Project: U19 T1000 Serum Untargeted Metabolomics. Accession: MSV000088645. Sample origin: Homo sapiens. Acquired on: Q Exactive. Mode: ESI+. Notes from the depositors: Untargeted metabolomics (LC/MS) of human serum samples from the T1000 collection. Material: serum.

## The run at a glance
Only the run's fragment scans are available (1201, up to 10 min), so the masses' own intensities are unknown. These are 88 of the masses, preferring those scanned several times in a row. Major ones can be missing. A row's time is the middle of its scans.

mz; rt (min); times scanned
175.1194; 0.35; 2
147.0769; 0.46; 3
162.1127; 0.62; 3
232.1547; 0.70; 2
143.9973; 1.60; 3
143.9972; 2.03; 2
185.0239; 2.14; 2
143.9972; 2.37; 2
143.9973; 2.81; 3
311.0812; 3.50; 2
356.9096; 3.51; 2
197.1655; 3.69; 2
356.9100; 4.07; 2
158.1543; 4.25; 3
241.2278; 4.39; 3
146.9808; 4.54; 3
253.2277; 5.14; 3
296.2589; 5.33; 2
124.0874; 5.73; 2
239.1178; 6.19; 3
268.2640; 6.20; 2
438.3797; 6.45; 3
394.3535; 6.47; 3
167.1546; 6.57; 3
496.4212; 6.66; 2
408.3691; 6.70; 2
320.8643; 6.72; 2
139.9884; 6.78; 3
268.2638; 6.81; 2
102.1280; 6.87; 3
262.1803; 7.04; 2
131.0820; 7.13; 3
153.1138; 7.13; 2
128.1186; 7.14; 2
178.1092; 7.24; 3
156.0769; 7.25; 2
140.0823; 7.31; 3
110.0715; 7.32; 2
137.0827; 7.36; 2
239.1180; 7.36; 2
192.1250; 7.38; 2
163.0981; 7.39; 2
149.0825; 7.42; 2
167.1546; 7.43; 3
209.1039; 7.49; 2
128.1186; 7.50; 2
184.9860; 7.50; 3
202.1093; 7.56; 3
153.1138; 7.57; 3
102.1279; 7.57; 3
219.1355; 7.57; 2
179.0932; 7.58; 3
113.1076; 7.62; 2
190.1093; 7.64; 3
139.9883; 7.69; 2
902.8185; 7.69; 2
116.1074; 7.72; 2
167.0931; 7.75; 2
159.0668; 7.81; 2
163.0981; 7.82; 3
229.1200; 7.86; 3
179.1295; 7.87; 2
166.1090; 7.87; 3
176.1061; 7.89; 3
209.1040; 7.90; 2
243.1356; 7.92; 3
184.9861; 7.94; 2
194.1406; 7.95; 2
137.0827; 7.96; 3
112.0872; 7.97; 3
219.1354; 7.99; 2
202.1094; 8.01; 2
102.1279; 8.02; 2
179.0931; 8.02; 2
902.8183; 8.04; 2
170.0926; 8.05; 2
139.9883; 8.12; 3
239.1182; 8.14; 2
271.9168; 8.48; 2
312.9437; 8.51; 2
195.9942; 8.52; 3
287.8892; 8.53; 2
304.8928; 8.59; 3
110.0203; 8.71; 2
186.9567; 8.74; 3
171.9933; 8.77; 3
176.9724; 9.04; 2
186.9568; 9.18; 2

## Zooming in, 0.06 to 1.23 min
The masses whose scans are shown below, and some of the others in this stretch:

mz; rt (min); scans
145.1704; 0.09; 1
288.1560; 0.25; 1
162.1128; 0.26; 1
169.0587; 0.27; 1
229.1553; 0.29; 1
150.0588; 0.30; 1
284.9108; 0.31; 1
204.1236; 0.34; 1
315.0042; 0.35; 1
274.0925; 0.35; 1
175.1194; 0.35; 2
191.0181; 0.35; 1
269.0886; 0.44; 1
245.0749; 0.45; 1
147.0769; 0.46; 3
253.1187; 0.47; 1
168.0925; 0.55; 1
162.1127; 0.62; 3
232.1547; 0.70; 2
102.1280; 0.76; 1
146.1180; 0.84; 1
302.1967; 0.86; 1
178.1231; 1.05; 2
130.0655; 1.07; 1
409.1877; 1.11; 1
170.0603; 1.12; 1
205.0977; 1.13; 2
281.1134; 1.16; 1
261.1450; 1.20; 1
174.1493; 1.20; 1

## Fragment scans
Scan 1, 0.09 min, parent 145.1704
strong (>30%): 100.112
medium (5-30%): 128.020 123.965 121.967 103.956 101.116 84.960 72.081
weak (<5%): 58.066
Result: Ion C8H21N2+, likely [M+H]+ of C8H20N2; structure open. Estimated probability 0.91.
Peak formulas, by exact mass:
  m/z 58.066 C3H8N+
  m/z 72.081 C4H10N+
  m/z 100.112 C6H14N+
Ranked candidates for C8H20N2 [M+H]+:
  0.32 N,N'-diethylbutane-1,4-diamine, CCNCCCCNCC
  0.68 other

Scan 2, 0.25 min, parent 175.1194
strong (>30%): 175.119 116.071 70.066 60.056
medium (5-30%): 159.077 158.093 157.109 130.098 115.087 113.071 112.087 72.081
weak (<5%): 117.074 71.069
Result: C6H14N4O2, seen as [M+H]+. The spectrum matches Arginine, N=C(N)NCCCC(N)C(=O)O (MSI level 2). Stereochemistry is not determined. Class: Organic acids and derivatives / Carboxylic acids and derivatives.
Peak formulas, by exact mass:
  m/z 70.066 C4H8N+
  m/z 72.081 C4H10N+
  m/z 112.087 C5H10N3+
  m/z 113.071 C5H9N2O+
  m/z 115.087 C5H11N2O+
  m/z 116.071 C5H10NO2+ (piece *CCCC(N)C(=O)O)
  m/z 130.098 C5H12N3O+
  m/z 157.109 C6H13N4O+
  m/z 158.093 C6H12N3O2+
  m/z 175.119 C6H15N4O2+ precursor

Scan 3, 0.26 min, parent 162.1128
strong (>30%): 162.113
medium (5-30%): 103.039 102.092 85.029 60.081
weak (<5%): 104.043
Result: Ion formula C7H16NO3+; adduct and structure open. Estimated probability 1.00.
Peak formulas, by exact mass:
  m/z 60.081 C3H10N+
  m/z 85.029 C4H5O2+
  m/z 102.092 C5H12NO+
  m/z 103.039 C4H7O3+
  m/z 162.113 C7H16NO3+ precursor

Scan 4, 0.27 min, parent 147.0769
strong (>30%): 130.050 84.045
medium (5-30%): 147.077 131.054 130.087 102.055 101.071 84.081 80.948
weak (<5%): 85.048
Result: [M+H]+, C5H10N2O3, N=C(O)CCC(N)C(=O)O, Glutamine [level 2]. Class: Carboxylic acids and derivatives.
Peak formulas, by exact mass:
  m/z 84.045 C4H6NO+
  m/z 101.071 C4H9N2O+
  m/z 102.055 C4H8NO2+
  m/z 130.050 C5H8NO3+
  m/z 147.077 C5H11N2O3+ precursor

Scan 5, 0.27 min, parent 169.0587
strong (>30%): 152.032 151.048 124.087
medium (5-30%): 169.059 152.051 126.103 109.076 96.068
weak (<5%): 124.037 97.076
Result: Glutamine, NC(=O)CCC(N)C(=O)O; C5H10N2O3, [M+Na]+. No standard was run. Estimated probability 0.94. Likely class: Carboxylic acids and derivatives.
Peak formulas, by exact mass:
  m/z 124.037 C4H7NNaO2+
  m/z 151.048 C5H8N2NaO2+
  m/z 152.032 C5H7NNaO3+
  m/z 169.059 C5H10N2NaO3+ precursor
Ranked candidates for C5H10N2O3 [M+Na]+:
  0.94 Glutamine, NC(=O)CCC(N)C(=O)O
  0.06 other

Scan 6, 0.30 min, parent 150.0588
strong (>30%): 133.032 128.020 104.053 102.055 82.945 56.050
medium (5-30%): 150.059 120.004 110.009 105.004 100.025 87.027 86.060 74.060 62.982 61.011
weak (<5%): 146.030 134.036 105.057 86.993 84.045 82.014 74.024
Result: C5H11NO2S, [M+H]+: Methionine or an isomer (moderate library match). CSCCC(N)C(=O)O.
Peak formulas, by exact mass:
  m/z 56.050 C3H6N+
  m/z 61.011 C2H5S+
  m/z 74.024 C2H4NO2+
  m/z 74.060 C3H8NO+
  m/z 84.045 C4H6NO+
  m/z 87.027 C4H7S+
  m/z 102.055 C4H8NO2+
  m/z 104.053 C4H10NS+
  m/z 133.032 C5H9O2S+
  m/z 150.059 C5H12NO2S+ precursor

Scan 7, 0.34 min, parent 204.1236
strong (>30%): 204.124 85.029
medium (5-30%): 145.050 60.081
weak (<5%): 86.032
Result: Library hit: Acetylcarnitine; C9H18NO4; [M]+; CC(=O)OC(CC(=O)O)C[N+](C)(C)C.
Peak formulas, by exact mass:
  m/z 60.081 C3H10N+ protonated trimethylamine
  m/z 85.029 C4H5O2+ acylcarnitine marker
  m/z 145.050 C6H9O4+ (piece *CC(CC(=O)O)OC(C)=O)
  m/z 204.124 C9H18NO4+ precursor

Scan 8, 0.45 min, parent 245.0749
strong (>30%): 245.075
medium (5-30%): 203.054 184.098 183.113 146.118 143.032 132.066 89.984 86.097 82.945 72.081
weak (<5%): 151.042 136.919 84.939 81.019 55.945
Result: Ion C7H14N2NaO6+, likely [M+Na]+ of C7H14N2O6; structure open. Another ion of the same compound would help confirm this. Estimated probability 0.90.
Peak formulas, by exact mass:
  m/z 72.081 C4H10N+
  m/z 86.097 C5H12N+
  m/z 132.066 C5H10NO3+
  m/z 143.032 C4H8NaO4+
  m/z 203.054 C6H12NaO6+
  m/z 245.075 C7H14N2NaO6+ precursor

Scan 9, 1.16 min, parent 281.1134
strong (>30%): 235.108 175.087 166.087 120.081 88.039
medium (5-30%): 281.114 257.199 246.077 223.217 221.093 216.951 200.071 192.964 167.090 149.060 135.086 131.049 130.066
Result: Asp-Phe, C13H16N2O5, [M+H]+, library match (level 2). SMILES C(N)(CC(=O)O)C(=O)NC(Cc1ccccc1)C(=O)O. Class: Carboxylic acids and derivatives.
Peak formulas, by exact mass:
  m/z 88.039 C3H6NO2+
  m/z 120.081 C8H10N+ phenylalanine immonium
  m/z 130.066 C9H8N+
  m/z 131.049 C9H7O+
  m/z 149.060 C9H9O2+ (piece *C(Cc1ccccc1)C(=O)O)
  m/z 166.087 C9H12NO2+ (piece *NC(Cc1ccccc1)C(=O)O)
  m/z 175.087 C10H11N2O+
  m/z 200.071 C12H10NO2+
  m/z 221.093 C11H13N2O3+ (piece *C(N)C(=O)NC(Cc1ccccc1)C(=O)O)
  m/z 235.108 C12H15N2O3+
  m/z 246.077 C13H12NO4+
  m/z 281.114 C13H17N2O5+ precursor

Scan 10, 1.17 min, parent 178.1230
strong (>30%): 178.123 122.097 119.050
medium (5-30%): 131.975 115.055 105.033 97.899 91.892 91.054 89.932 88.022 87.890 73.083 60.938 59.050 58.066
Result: Ion C11H16NO+, likely [M+H]+ of C11H15NO; structure open. Estimated probability 0.98.
Peak formulas, by exact mass:
  m/z 58.066 C3H8N+
  m/z 59.050 C3H7O+
  m/z 91.054 C7H7+
  m/z 105.033 C7H5O+
  m/z 115.055 C9H7+
  m/z 119.050 C8H7O+
  m/z 122.097 C8H12N+
  m/z 178.123 C11H16NO+ precursor

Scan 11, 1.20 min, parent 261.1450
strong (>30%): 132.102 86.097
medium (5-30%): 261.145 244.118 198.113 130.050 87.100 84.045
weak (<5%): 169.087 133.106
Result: [M+H]+ of gamma-Glutamylleucine (C11H20N2O5); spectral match. CC(C)CC(N=C(O)CCC(N)C(=O)O)C(=O)O Regioisomers cannot be ruled out by MS2. Compound class: Carboxylic acids and derivatives.
Peak formulas, by exact mass:
  m/z 84.045 C4H6NO+
  m/z 86.097 C5H12N+
  m/z 130.050 C5H8NO3+
  m/z 132.102 C6H14NO2+
  m/z 169.087 C9H13O3+
  m/z 198.113 C10H16NO3+
  m/z 244.118 C11H18NO5+
  m/z 261.145 C11H21N2O5+ precursor

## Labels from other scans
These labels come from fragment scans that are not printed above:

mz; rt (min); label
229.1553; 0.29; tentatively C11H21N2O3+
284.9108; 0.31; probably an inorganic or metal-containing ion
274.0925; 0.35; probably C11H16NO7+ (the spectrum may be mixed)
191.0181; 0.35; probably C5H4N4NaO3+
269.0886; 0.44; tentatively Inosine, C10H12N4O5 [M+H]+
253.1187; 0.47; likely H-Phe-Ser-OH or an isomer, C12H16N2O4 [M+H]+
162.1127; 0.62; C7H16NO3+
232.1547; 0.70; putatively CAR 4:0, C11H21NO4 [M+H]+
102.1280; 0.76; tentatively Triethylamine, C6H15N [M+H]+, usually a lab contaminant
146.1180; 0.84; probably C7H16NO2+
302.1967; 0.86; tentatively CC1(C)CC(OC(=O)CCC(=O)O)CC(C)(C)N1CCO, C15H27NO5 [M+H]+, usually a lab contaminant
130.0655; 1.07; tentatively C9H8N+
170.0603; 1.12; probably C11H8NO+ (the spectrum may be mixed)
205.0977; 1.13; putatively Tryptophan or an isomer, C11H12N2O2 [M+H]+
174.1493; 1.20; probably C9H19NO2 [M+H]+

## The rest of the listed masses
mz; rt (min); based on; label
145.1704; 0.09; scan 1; probably C8H20N2 [M+H]+
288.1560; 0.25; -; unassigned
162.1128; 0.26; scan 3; C7H16NO3+
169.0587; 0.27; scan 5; Glutamine, C5H10N2O3 [M+Na]+
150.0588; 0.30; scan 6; tentatively Methionine or an isomer, C5H11NO2S [M+H]+
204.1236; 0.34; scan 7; putatively Acetylcarnitine, C9H18NO4 [M]+
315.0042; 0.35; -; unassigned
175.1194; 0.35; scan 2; putatively Arginine, C6H14N4O2 [M+H]+
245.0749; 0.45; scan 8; probably C7H14N2O6 [M+Na]+
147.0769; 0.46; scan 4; putatively Glutamine, C5H10N2O3 [M+H]+
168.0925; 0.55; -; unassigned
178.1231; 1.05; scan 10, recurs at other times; probably C11H15NO [M+H]+ (perhaps background, or a peak's tail)
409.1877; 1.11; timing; probably [2M+H]+ of the molecule that gives 205.0977 (putatively Tryptophan or an isomer)
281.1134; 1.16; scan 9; putatively Asp-Phe, C13H16N2O5 [M+H]+
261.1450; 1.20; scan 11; putatively gamma-Glutamylleucine or an isomer, C11H20N2O5 [M+H]+

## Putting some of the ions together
- At 1.13 min, 2 masses probably come from one molecule, putatively Tryptophan or an isomer (C11H12N2O2): 205.0977 [M+H]+ and 409.1877 [2M+H]+.